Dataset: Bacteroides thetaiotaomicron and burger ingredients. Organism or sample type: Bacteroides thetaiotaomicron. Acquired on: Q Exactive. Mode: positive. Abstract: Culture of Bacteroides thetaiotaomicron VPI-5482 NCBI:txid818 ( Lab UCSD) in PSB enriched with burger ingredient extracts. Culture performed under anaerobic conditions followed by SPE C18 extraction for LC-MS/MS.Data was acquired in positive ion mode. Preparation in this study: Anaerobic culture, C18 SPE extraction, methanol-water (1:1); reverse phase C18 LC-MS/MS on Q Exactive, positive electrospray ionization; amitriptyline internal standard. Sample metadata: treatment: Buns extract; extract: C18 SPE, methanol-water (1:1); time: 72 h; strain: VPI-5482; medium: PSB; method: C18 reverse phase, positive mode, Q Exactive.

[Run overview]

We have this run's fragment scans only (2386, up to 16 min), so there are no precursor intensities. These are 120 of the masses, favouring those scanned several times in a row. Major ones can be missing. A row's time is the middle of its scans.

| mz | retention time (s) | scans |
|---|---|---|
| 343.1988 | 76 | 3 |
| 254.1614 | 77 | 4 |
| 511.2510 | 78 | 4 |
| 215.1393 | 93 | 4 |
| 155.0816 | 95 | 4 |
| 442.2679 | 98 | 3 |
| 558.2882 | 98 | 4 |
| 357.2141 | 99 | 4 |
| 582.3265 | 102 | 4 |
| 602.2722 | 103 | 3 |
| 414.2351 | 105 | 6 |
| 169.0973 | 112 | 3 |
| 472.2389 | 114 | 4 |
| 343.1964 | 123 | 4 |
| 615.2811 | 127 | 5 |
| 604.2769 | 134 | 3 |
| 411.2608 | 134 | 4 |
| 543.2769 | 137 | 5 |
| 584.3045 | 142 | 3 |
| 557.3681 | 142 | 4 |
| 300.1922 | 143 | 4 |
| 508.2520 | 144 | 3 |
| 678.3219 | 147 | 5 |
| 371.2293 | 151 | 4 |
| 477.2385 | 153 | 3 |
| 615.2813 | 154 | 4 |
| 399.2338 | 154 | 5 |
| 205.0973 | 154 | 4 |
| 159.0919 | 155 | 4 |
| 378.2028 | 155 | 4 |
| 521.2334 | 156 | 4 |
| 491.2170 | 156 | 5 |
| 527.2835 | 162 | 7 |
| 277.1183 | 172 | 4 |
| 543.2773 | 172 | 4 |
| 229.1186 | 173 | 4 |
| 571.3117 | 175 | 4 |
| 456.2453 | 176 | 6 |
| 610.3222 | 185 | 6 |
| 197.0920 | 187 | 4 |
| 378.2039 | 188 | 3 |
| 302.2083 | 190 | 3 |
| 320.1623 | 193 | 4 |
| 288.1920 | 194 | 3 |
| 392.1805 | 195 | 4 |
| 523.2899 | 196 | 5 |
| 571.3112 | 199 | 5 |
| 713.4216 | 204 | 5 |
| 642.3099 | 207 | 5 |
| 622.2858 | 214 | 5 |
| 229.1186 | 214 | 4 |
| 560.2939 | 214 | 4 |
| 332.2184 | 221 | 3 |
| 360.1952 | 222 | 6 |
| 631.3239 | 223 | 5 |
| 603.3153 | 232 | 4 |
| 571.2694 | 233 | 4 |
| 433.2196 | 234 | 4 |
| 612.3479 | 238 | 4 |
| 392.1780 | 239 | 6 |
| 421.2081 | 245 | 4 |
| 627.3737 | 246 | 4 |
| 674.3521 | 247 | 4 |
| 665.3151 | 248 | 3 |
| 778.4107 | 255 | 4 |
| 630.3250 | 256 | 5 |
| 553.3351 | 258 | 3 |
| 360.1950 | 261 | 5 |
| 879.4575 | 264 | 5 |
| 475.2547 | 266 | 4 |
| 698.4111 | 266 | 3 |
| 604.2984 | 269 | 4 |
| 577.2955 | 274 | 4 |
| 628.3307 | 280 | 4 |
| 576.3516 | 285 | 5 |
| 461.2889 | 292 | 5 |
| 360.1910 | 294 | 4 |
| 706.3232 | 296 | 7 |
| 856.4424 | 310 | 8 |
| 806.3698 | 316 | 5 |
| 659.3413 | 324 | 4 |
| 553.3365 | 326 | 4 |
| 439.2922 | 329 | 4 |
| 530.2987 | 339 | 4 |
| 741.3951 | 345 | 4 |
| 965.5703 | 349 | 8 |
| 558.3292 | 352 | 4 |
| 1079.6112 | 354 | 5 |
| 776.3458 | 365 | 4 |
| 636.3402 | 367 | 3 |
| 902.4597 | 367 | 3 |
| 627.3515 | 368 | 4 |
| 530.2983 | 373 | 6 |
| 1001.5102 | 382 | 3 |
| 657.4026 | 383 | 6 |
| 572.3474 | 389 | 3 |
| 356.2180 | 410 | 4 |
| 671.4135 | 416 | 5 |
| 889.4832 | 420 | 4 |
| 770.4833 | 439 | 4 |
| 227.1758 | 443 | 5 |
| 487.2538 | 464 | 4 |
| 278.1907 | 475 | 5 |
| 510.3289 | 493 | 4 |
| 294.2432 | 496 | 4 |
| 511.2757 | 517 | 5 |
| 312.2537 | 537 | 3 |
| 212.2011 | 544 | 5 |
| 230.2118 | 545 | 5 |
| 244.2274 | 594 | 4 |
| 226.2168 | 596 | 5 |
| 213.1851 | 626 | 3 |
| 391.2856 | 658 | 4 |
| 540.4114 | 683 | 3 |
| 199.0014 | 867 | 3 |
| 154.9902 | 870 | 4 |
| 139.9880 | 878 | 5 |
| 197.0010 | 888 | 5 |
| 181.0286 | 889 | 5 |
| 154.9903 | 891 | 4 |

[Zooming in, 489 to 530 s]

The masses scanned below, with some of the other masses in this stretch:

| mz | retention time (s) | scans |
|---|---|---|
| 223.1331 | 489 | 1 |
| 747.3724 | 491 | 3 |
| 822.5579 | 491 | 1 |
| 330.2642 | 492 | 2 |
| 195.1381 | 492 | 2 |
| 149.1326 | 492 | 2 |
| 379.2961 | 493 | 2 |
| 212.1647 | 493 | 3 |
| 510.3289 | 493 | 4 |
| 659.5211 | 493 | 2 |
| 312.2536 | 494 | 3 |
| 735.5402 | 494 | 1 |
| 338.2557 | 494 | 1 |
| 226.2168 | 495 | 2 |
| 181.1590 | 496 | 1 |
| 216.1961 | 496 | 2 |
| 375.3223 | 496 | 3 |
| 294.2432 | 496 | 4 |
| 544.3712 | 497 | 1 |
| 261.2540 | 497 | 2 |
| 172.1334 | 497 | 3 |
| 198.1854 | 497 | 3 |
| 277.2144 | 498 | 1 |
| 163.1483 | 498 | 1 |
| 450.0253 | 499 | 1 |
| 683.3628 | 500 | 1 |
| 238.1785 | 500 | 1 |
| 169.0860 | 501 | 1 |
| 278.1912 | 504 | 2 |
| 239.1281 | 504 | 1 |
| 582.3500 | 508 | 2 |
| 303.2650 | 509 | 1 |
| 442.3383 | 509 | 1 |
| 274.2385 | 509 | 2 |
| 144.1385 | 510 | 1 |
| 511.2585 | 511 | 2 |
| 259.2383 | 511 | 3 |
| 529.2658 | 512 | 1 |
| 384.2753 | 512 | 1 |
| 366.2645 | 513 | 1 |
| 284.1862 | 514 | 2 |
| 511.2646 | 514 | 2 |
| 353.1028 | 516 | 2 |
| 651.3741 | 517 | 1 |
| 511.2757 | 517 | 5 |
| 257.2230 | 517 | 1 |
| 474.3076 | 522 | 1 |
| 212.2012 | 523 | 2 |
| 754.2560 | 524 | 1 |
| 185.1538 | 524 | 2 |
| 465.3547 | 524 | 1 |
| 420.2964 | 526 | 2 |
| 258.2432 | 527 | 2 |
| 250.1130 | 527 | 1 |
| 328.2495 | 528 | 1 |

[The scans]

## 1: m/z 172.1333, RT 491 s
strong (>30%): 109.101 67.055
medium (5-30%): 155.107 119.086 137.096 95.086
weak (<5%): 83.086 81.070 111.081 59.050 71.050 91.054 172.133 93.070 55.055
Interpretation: The ion is C9H18NO2+. Estimated probability 1.00.
Peak assignments: 172.133: C9H18NO2+ precursor | 155.107: C9H15O2+ | 137.096: C9H13O+ | 119.086: C9H11+ | 109.101: C8H13+ | 95.086: C7H11+ | 83.086: C6H11+ | 81.070: C6H9+ | 67.055: C5H7+

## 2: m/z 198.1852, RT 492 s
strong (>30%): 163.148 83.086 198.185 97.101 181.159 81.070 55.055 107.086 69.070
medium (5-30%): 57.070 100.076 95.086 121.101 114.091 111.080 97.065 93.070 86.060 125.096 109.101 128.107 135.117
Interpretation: The ion is C12H24NO+. Estimated probability 1.00.
Peak assignments: 198.185: C12H24NO+ precursor | 181.159: C12H21O+ | 163.148: C12H19+ | 135.117: C10H15+ | 128.107: C7H14NO+ | 125.096: C8H13O+ | 121.101: C9H13+ | 114.091: C6H12NO+ | 111.080: C7H11O+ | 109.101: C8H13+ | 107.086: C8H11+ | 100.076: C5H10NO+ | 97.101: C7H13+ | 97.065: C6H9O+ | 95.086: C7H11+ | 93.070: C7H9+ | 86.060: C4H8NO+ | 83.086: C6H11+ | 81.070: C6H9+ | 69.070: C5H9+ | 57.070: C4H9+ | 55.055: C4H7+

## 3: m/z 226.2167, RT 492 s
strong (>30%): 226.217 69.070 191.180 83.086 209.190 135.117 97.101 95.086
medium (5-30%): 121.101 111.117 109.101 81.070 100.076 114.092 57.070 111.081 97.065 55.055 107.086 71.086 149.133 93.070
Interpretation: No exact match. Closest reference: FA 18:1 amide ([M+H]+ 282.2791), shifted by -56.0626 (-C4H8). Formula C14H27NO, [M+H]+. Probably C4H8 fewer (shorter chain); the site is not known.
Peak assignments: 226.217: C14H28NO+ precursor | 209.190: C14H25O+ | 191.180: C14H23+ | 149.133: C11H17+ | 121.101: C9H13+ | 114.092: C6H12NO+ | 111.117: C8H15+ | 111.081: C7H11O+ | 109.101: C8H13+ | 107.086: C8H11+ | 100.076: C5H10NO+ | 97.101: C7H13+ | 97.065: C6H9O+ | 95.086: C7H11+ | 93.070: C7H9+ | 83.086: C6H11+ | 81.070: C6H9+ | 71.086: C5H11+ | 69.070: C5H9+ | 57.070: C4H9+ | 55.055: C4H7+

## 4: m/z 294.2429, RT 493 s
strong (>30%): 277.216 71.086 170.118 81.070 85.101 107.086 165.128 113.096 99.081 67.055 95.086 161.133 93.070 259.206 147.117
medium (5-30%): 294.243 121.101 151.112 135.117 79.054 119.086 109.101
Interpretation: Tentative composition C18H32NO2+. Estimated probability 0.80.
Peak assignments: 294.243: C18H32NO2+ precursor | 277.216: C18H29O2+ | 259.206: C18H27O+ | 170.118: C9H16NO2+ | 165.128: C11H17O+ | 161.133: C12H17+ | 151.112: C10H15O+ | 147.117: C11H15+ | 135.117: C10H15+ | 121.101: C9H13+ | 119.086: C9H11+ | 113.096: C7H13O+ | 109.101: C8H13+ | 107.086: C8H11+ | 99.081: C6H11O+ | 95.086: C7H11+ | 93.070: C7H9+ | 85.101: C6H13+ | 81.070: C6H9+ | 79.054: C6H7+ | 71.086: C5H11+ | 67.055: C5H7+

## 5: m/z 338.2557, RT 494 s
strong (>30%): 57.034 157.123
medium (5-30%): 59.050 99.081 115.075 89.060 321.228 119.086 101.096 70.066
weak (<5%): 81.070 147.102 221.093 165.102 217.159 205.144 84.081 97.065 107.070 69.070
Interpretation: C16H36NO6+; most likely C16H32O6 as [M+NH4]+. No structure assigned. Estimated probability 0.98. Class: Organooxygen compounds.
Structure candidates for C16H32O6 [M+NH4]+, most likely first: C=CCOCC(C)OCC(C)OCC(C)OCCOCCO (in silico), p=0.15 | C=CCOCC(C)OCC(C)OCC(C)OCC(O)COC (in silico), p=0.03 | none of these, p=0.82
Peak assignments: 321.228: C16H33O6+ | 157.123: C9H17O2+ | 147.102: C7H15O3+ | 119.086: C9H11+ | 115.075: C6H11O2+ | 101.096: C6H13O+ | 99.081: C6H11O+ | 89.060: C4H9O2+ | 81.070: C6H9+ | 59.050: C3H7O+ | 57.034: C3H5O+

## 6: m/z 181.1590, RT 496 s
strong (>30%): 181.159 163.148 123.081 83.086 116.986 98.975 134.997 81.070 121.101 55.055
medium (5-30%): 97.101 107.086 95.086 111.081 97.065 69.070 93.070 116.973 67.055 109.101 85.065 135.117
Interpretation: The ion is C12H21O+. Estimated probability 1.00.
Peak assignments: 181.159: C12H21O+ precursor | 163.148: C12H19+ | 135.117: C10H15+ | 123.081: C8H11O+ | 121.101: C9H13+ | 111.081: C7H11O+ | 109.101: C8H13+ | 107.086: C8H11+ | 97.101: C7H13+ | 97.065: C6H9O+ | 95.086: C7H11+ | 93.070: C7H9+ | 85.065: C5H9O+ | 83.086: C6H11+ | 81.070: C6H9+ | 69.070: C5H9+ | 67.055: C5H7+ | 55.055: C4H7+

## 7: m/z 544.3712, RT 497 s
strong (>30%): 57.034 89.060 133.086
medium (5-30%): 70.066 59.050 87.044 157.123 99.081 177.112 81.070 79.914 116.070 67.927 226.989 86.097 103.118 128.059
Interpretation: Formula candidates: C25H54NO11+, score 0.10. Fragments with one fitting formula: 157.123 C9H17O2+, 133.086 C6H13O3+, 116.070 C5H10NO2+, 99.081 C6H11O+, 89.060 C4H9O2+, 87.044 C4H7O2+, 86.097 C5H12N+, 81.070 C6H9+, 70.066 C4H8N+, 59.050 C3H7O+, 57.034 C3H5O+. Often a marker: 133.086 (polyethylene glycol unit), 89.060 (polyethylene glycol unit), 70.066 (proline immonium); isomers are possible.

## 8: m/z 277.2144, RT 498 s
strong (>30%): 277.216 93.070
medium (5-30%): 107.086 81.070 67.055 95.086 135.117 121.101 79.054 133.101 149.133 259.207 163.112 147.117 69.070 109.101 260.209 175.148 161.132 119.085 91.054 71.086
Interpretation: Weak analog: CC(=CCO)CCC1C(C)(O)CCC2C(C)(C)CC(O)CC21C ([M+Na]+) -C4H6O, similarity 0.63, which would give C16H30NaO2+. Formula candidates: C16H30NaO2+, score 0.13. Fragments with one fitting formula: 163.112 C11H15O+, 161.132 C12H17+, 135.117 C10H15+, 133.101 C10H13+, 119.085 C9H11+, 109.101 C8H13+, 107.086 C8H11+, 95.086 C7H11+, 91.054 C7H7+, 81.070 C6H9+, 71.086 C5H11+, 69.070 C5H9+, 67.055 C5H7+. Often a marker: 91.054 (benzyl or tropylium); isomers are possible.

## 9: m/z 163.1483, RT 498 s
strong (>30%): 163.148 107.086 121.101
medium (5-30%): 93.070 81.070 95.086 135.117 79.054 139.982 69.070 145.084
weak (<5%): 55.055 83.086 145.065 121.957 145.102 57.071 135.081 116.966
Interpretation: The ion is C12H19+. Estimated probability 1.00.
Peak assignments: 163.148: C12H19+ precursor | 135.117: C10H15+ | 121.101: C9H13+ | 107.086: C8H11+ | 95.086: C7H11+ | 93.070: C7H9+ | 83.086: C6H11+ | 81.070: C6H9+ | 79.054: C6H7+ | 69.070: C5H9+ | 57.071: C4H9+ | 55.055: C4H7+

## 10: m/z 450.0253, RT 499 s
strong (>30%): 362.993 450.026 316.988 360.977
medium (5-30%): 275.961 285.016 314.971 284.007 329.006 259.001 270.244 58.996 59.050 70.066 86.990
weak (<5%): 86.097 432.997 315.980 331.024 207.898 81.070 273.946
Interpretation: Tentative composition C18H16N3O5S3+. Estimated probability 0.53.
Peak assignments: 450.026: C18H16N3O5S3+ precursor | 362.993: C15H11N2O3S3+ | 360.977: C15H9N2O3S3+ | 329.006: C15H9N2O3S2+ | 316.988: C14H9N2OS3+ | 285.016: C14H9N2OS2+ | 86.990: C3H3OS+ | 70.066: C4H8N+ | 59.050: C3H7O+ | 58.996: C2H3S+

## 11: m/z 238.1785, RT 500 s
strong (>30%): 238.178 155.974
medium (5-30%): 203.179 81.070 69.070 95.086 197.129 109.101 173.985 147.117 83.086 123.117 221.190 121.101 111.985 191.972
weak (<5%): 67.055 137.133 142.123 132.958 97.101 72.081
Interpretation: Tentative composition C12H25NNaO2+. Another ion of the same compound would help confirm this. Estimated probability 0.89.
Peak assignments: 238.178: C12H25NNaO2+ precursor | 147.117: C11H15+ | 142.123: C8H16NO+ | 137.133: C10H17+ | 123.117: C9H15+ | 121.101: C9H13+ | 109.101: C8H13+ | 97.101: C7H13+ | 95.086: C7H11+ | 83.086: C6H11+ | 81.070: C6H9+ | 72.081: C4H10N+ | 69.070: C5H9+ | 67.055: C5H7+

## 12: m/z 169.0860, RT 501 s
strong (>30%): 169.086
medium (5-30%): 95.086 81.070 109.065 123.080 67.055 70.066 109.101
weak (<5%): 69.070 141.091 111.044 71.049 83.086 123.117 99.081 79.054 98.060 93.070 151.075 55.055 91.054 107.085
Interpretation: Precursor loses CO to 141.091, CH2O2 to 123.080, C2H4O2 to 109.065, C2H2O3 to 95.086. Fragments with one fitting formula: 141.091 C8H13O2+, 123.080 C8H11O+, 111.044 C6H7O2+, 109.101 C8H13+, 109.065 C7H9O+, 107.085 C8H11+, 99.081 C6H11O+, 98.060 C5H8NO+, 95.086 C7H11+, 93.070 C7H9+, 91.054 C7H7+, 83.086 C6H11+, 81.070 C6H9+, 79.054 C6H7+, 71.049 C4H7O+, 69.070 C5H9+, 67.055 C5H7+, 55.055 C4H7+.

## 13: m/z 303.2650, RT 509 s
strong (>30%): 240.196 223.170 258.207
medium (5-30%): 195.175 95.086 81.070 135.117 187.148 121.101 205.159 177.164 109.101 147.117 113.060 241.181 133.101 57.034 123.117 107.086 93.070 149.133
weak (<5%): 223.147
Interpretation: Formula candidates: C16H35N2O3+, score 0.11. Precursor loses C2H7N to 258.207. Fragments with one fitting formula: 123.117 C9H15+, 109.101 C8H13+, 95.086 C7H11+, 93.070 C7H9+, 81.070 C6H9+, 57.034 C3H5O+.

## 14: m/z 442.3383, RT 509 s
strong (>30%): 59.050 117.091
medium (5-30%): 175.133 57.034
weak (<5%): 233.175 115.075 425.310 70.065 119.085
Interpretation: [M+NH4]+ of C21H44O8, probably PPG (7), CC(O)COC(C)COC(C)COC(C)COC(C)COC(C)COC(C)CO. Estimated probability 0.86. Class: Organooxygen compounds.
Structure candidates for C21H44O8 [M+NH4]+, most likely first: PPG (7), CC(O)COC(C)COC(C)COC(C)COC(C)COC(C)COC(C)CO, p=0.86 | CC(O)COCC(C)OCC(C)OCC(C)OCC(C)OCC(C)OCC(C)O, p=0.03 | none of these, p=0.11
Peak assignments: 175.133: C9H19O3+ | 117.091: C6H13O2+ | 59.050: C3H7O+ | 57.034: C3H5O+

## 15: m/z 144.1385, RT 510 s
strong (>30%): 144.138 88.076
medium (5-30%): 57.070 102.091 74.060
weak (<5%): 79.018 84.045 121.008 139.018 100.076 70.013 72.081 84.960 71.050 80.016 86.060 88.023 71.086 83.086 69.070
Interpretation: C8H18NO+; most likely C8H17NO as [M+H]+. No structure assigned. A better scan would help confirm this. Estimated probability 0.91.
Structure candidates for C8H17NO [M+H]+, most likely first: Octanamide, CCCCCCCC(N)=O, p=0.44 | none of these, p=0.56
Peak assignments: 144.138: C8H18NO+ precursor | 102.091: C5H12NO+ | 100.076: C5H10NO+ | 88.076: C4H10NO+ | 74.060: C3H8NO+ | 57.070: C4H9+

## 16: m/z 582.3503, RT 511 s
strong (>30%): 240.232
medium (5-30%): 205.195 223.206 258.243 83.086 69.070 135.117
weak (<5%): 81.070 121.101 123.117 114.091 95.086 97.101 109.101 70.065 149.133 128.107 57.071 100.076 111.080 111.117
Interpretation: Formula candidates: C27H52NO12+, score 0.19. Fragments with one fitting formula: 135.117 C10H15+, 83.086 C6H11+, 69.070 C5H9+.

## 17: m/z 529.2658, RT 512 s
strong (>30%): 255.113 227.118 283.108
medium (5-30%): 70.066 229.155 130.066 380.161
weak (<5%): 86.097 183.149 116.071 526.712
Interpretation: Tentative composition C27H37N4O7+. Another ion of the same compound would help confirm this. Estimated probability 0.52.
Peak assignments: 380.161: C21H22N3O4+ | 283.108: C16H15N2O3+ | 255.113: C15H15N2O2+ | 229.155: C11H21N2O3+ | 227.118: C14H15N2O+ | 130.066: C9H8N+ | 70.066: C4H8N+

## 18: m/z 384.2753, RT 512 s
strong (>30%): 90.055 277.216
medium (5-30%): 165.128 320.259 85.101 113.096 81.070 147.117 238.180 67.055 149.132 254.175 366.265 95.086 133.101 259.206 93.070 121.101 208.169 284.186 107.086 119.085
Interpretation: C21H38NO5+; most likely C21H37NO5 as [M+H]+. No structure assigned. Estimated probability 0.81. Class: Carboxylic acids and derivatives.
Peak assignments: 366.265: C21H36NO4+ | 320.259: C20H34NO2+ | 284.186: C15H26NO4+ | 277.216: C18H29O2+ | 259.206: C18H27O+ | 254.175: C14H24NO3+ | 238.180: C14H24NO2+ | 208.169: C13H22NO+ | 165.128: C11H17O+ | 149.132: C11H17+ | 147.117: C11H15+ | 133.101: C10H13+ | 121.101: C9H13+ | 119.085: C9H11+ | 113.096: C7H13O+ | 107.086: C8H11+ | 95.086: C7H11+ | 93.070: C7H9+ | 90.055: C3H8NO2+ | 85.101: C6H13+ | 81.070: C6H9+ | 67.055: C5H7+

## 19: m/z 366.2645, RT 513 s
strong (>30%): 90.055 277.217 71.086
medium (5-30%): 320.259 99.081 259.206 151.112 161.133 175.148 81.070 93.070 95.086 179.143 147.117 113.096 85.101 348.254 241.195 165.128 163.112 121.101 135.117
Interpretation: Appears at about the same time as scan 18, and the two masses fit one molecule, C21H37NO5, as [M+H]+ there and [M+H-H2O]+ here. Going by this scan only: Tentatively the lipid FA 18:3;O amide of alanine (C21H35NO4, [M+H]+). Estimated probability 0.59.
Peak assignments: 348.254: C21H34NO3+ | 320.259: C20H34NO2+ | 277.217: C18H29O2+ | 259.206: C18H27O+ | 241.195: C18H25+ | 179.143: C12H19O+ | 175.148: C13H19+ | 165.128: C11H17O+ | 163.112: C11H15O+ | 161.133: C12H17+ | 151.112: C10H15O+ | 147.117: C11H15+ | 135.117: C10H15+ | 121.101: C9H13+ | 113.096: C7H13O+ | 99.081: C6H11O+ | 95.086: C7H11+ | 93.070: C7H9+ | 90.055: C3H8NO2+ | 85.101: C6H13+ | 81.070: C6H9+ | 71.086: C5H11+

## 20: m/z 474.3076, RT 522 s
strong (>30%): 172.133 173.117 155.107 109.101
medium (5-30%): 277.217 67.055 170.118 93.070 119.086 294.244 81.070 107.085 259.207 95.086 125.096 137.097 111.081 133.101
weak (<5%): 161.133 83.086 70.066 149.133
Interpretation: Formula candidates: C24H44NO8+, score 0.52. If C24H44NO8+: peaks explained: 294.244 C18H32NO2+, 277.217 C18H29O2+, 259.207 C18H27O+, 173.117 C9H17O3+, 172.133 C9H18NO2+, 170.118 C9H16NO2+, 161.133 C12H17+, 155.107 C9H15O2+, 149.133 C11H17+, 137.097 C9H13O+, 133.101 C10H13+, 125.096 C8H13O+, 119.086 C9H11+, 111.081 C7H11O+, 109.101 C8H13+, 107.085 C8H11+, 95.086 C7H11+, 93.070 C7H9+, 83.086 C6H11+, 81.070 C6H9+, 67.055 C5H7+.

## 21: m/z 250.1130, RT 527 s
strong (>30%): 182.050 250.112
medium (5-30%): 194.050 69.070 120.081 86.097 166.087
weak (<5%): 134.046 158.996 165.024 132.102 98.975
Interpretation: [M+H]+ of C11H15N5S; best candidate, uncertain: N-(3-methylbut-2-enyl)-2-methylsulfanyl-7H-purin-6-amine, CSc1nc(NCC=C(C)C)c2[nH]cnc2n1. Estimated probability 0.60.
Structure candidates for C11H15N5S [M+H]+, most likely first: N-(3-methylbut-2-enyl)-2-methylsulfanyl-7H-purin-6-amine, CSc1nc(NCC=C(C)C)c2[nH]cnc2n1, p=0.60 | none of these, p=0.40
Peak assignments: 250.112: C11H16N5S+ precursor | 194.050: C7H8N5S+ | 182.050: C6H8N5S+ | 120.081: C8H10N+ | 86.097: C5H12N+ | 69.070: C5H9+

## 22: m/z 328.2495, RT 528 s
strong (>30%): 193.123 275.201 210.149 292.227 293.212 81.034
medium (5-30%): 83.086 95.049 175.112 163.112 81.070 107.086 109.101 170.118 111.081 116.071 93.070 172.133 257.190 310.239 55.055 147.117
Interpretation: Tentative composition C18H34NO4+. Estimated probability 0.84.
Peak assignments: 310.239: C18H32NO3+ | 293.212: C18H29O3+ | 292.227: C18H30NO2+ | 275.201: C18H27O2+ | 257.190: C18H25O+ | 210.149: C12H20NO2+ | 175.112: C12H15O+ | 172.133: C9H18NO2+ | 170.118: C9H16NO2+ | 163.112: C11H15O+ | 147.117: C11H15+ | 111.081: C7H11O+ | 109.101: C8H13+ | 107.086: C8H11+ | 95.049: C6H7O+ | 93.070: C7H9+ | 83.086: C6H11+ | 81.070: C6H9+ | 81.034: C5H5O+ | 55.055: C4H7+

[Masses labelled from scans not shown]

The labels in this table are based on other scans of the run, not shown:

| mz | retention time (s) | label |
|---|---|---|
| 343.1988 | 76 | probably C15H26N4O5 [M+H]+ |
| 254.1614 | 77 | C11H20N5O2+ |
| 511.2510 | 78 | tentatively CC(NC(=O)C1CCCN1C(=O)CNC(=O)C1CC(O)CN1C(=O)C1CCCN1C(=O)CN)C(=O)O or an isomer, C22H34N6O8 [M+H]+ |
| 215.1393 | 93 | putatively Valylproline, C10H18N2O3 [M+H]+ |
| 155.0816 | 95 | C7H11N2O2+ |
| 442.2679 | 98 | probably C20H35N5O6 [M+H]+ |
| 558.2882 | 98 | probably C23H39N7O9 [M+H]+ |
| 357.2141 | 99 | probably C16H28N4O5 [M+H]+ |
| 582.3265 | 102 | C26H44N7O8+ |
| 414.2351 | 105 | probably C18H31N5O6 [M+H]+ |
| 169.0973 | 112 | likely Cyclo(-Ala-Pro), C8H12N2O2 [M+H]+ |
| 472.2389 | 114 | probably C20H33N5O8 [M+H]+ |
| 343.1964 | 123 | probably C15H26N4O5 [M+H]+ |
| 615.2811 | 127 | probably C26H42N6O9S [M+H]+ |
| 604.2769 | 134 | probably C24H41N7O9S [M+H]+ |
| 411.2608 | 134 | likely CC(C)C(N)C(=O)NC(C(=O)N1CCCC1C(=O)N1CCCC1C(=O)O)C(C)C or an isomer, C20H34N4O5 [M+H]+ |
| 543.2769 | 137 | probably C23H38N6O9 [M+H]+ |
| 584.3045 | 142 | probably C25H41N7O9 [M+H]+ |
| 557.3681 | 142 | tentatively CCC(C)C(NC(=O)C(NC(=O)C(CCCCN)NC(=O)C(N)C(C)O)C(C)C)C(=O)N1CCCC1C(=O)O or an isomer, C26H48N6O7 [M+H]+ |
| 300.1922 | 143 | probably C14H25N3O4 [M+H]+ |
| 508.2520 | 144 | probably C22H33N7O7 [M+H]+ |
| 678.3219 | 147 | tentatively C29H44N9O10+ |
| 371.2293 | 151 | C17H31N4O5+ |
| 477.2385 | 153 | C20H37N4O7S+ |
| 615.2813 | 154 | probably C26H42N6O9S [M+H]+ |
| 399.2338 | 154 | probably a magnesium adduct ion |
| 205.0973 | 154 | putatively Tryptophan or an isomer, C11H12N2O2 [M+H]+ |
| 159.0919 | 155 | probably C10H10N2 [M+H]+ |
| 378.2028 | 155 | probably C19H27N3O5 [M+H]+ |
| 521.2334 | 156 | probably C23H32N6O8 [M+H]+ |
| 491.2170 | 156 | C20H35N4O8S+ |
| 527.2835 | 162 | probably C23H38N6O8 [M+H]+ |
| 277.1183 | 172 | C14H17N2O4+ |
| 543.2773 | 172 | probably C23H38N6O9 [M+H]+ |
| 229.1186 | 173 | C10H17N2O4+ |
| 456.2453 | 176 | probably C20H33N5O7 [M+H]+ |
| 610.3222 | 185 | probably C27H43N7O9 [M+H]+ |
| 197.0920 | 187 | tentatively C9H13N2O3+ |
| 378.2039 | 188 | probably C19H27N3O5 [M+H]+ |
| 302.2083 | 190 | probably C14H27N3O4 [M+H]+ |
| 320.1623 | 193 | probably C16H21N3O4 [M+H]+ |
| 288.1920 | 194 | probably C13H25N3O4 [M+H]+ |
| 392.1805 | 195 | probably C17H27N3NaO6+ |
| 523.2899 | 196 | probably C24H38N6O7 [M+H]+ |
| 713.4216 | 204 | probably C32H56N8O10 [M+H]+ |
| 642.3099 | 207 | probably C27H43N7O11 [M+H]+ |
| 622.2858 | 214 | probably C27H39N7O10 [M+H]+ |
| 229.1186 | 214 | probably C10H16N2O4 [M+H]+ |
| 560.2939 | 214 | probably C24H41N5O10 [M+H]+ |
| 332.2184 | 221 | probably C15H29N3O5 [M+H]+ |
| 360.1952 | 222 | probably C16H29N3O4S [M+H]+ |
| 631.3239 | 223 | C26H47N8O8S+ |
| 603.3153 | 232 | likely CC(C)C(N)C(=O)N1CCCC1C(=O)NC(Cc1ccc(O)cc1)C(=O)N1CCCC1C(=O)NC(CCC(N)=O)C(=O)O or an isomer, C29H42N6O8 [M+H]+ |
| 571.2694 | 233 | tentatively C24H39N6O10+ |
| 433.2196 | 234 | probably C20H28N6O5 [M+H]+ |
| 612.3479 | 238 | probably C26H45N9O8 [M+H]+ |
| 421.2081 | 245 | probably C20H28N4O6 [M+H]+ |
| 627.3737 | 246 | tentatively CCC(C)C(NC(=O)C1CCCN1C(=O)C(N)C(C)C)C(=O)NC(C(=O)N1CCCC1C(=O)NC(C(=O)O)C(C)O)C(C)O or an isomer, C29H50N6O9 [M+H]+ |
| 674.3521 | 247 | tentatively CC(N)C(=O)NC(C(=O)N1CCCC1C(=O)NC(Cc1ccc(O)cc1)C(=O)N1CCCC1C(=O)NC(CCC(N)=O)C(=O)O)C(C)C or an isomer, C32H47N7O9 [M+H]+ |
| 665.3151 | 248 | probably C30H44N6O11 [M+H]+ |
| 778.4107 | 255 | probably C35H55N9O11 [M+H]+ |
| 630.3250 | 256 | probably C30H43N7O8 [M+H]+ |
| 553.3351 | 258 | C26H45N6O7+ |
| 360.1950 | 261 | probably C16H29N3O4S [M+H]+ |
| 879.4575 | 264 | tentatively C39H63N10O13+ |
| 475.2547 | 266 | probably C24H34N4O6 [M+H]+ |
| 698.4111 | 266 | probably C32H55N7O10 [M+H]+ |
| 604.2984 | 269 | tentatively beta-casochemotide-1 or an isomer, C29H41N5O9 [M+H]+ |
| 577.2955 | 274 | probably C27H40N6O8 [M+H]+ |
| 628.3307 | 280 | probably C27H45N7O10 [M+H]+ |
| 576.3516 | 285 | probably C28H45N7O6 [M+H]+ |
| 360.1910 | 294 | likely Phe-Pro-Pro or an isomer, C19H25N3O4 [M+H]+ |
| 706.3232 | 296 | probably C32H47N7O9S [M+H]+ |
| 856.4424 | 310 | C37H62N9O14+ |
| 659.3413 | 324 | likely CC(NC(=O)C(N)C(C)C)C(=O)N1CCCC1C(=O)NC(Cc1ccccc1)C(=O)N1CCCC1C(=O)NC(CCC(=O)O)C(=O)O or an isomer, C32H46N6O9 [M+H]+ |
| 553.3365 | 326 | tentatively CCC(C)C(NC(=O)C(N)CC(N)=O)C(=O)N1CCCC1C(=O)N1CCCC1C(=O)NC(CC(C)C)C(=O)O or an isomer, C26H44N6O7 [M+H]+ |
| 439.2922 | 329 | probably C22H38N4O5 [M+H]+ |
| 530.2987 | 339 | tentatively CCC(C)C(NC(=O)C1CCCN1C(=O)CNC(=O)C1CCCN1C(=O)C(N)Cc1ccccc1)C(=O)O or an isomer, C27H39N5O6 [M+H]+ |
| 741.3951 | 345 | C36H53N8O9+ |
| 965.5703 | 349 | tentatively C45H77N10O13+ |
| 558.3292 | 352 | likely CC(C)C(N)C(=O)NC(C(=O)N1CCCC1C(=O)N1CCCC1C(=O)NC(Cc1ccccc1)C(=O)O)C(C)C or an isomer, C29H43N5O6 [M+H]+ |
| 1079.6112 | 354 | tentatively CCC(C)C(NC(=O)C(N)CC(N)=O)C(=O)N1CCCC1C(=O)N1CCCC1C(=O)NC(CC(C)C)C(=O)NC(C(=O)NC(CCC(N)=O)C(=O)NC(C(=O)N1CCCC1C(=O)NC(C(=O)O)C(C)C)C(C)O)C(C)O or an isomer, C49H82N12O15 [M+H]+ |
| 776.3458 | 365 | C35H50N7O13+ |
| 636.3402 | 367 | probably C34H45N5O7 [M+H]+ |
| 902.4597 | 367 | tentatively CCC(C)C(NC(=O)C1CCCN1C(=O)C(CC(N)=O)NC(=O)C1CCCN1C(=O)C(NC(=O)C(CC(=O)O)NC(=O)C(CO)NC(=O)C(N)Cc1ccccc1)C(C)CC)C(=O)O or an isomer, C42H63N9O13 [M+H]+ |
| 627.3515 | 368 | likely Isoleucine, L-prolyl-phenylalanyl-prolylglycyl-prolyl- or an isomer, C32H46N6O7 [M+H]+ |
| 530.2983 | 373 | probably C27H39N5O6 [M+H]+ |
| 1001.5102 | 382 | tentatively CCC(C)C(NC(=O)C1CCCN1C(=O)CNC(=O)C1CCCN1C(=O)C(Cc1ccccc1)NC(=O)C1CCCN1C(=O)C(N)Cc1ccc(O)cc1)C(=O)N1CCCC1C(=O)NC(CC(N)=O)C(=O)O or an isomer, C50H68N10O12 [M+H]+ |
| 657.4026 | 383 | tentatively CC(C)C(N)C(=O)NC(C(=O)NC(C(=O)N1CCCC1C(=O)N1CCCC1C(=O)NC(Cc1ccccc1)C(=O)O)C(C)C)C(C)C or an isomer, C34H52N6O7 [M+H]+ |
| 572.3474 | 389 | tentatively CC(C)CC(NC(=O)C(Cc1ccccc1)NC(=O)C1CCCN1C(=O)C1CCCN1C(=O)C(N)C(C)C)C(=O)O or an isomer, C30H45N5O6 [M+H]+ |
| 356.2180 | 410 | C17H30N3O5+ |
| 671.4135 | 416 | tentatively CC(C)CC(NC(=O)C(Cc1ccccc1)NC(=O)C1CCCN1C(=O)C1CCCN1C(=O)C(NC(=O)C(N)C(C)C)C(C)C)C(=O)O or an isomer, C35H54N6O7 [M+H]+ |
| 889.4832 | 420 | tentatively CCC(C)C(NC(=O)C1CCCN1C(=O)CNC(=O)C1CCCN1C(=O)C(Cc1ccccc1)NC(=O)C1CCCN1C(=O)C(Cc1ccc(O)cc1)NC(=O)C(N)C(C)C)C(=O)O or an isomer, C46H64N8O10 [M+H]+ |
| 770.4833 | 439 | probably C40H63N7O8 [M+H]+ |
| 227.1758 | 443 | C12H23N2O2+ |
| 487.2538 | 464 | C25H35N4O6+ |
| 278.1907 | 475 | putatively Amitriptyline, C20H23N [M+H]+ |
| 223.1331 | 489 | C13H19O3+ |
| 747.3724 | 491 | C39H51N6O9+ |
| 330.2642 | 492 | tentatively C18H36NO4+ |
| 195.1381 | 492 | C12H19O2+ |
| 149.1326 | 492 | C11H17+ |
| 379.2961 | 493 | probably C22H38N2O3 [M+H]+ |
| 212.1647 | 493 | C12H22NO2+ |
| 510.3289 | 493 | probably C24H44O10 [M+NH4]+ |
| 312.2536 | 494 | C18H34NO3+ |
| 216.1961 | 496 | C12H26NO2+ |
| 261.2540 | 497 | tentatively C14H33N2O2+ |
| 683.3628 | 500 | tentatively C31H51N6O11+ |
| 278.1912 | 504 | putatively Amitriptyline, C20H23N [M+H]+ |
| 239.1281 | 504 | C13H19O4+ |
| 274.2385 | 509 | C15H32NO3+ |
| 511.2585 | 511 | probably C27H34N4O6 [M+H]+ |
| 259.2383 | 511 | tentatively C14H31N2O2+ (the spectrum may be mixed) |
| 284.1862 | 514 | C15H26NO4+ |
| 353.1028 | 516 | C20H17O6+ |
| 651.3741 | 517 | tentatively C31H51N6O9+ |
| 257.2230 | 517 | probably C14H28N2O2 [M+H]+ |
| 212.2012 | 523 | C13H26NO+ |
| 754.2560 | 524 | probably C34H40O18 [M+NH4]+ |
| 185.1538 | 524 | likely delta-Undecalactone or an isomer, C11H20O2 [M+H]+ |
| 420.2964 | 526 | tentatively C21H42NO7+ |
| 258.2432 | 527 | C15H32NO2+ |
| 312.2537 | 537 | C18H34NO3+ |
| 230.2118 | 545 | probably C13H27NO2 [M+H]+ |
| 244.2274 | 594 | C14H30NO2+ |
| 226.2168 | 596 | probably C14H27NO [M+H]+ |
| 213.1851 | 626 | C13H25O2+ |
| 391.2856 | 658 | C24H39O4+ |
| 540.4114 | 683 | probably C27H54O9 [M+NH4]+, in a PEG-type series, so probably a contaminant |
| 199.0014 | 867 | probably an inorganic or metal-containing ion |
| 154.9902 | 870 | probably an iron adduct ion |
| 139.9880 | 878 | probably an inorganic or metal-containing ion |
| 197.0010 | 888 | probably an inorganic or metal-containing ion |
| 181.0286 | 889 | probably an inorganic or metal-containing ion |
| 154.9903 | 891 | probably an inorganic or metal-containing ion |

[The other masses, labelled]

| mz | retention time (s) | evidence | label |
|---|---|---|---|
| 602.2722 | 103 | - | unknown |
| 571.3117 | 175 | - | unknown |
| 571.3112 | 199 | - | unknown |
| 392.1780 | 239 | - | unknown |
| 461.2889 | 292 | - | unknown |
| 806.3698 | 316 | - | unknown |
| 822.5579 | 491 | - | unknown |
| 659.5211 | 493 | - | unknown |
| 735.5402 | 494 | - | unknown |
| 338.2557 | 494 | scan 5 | probably C16H32O6 [M+NH4]+, in a PEG-type series, so probably a contaminant |
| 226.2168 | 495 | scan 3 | probably C14H27NO [M+H]+ |
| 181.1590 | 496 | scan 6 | C12H21O+ |
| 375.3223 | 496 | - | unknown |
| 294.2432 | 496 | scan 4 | tentatively C18H32NO2+ |
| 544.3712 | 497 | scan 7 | unknown |
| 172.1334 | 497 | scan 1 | C9H18NO2+ |
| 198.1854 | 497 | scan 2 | C12H24NO+ |
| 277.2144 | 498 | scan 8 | unknown |
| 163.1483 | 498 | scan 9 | C12H19+ |
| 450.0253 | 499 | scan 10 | tentatively C18H16N3O5S3+ |
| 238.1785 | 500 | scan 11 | tentatively C12H25NNaO2+ |
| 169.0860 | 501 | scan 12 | unknown |
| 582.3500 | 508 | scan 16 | unknown |
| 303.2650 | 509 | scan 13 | unknown |
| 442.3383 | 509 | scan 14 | likely PPG (7), C21H44O8 [M+NH4]+, usually a lab contaminant |
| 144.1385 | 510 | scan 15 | probably C8H17NO [M+H]+ |
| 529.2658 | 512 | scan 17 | tentatively C27H37N4O7+ |
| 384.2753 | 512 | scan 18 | probably C21H37NO5 [M+H]+ |
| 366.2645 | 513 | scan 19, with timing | tentatively FA 18:3;O amide of alanine, C21H35NO4 [M+H]+, though it may just be [M+H-H2O]+ of the molecule that gives 384.2753 (C21H37NO5) |
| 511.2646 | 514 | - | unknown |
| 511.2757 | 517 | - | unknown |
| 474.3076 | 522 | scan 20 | unknown |
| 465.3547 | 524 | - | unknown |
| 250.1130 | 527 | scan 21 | tentatively N-(3-methylbut-2-enyl)-2-methylsulfanyl-7H-purin-6-amine, C11H15N5S [M+H]+ |
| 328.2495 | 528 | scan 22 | tentatively C18H34NO4+ |
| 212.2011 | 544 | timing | probably [M+H-H2O]+ of the molecule that gives 230.2118 (C13H27NO2) |

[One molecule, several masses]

- At 545 s, 2 masses probably come from one molecule, C13H27NO2: 230.2118 [M+H]+ and 212.2011 [M+H-H2O]+.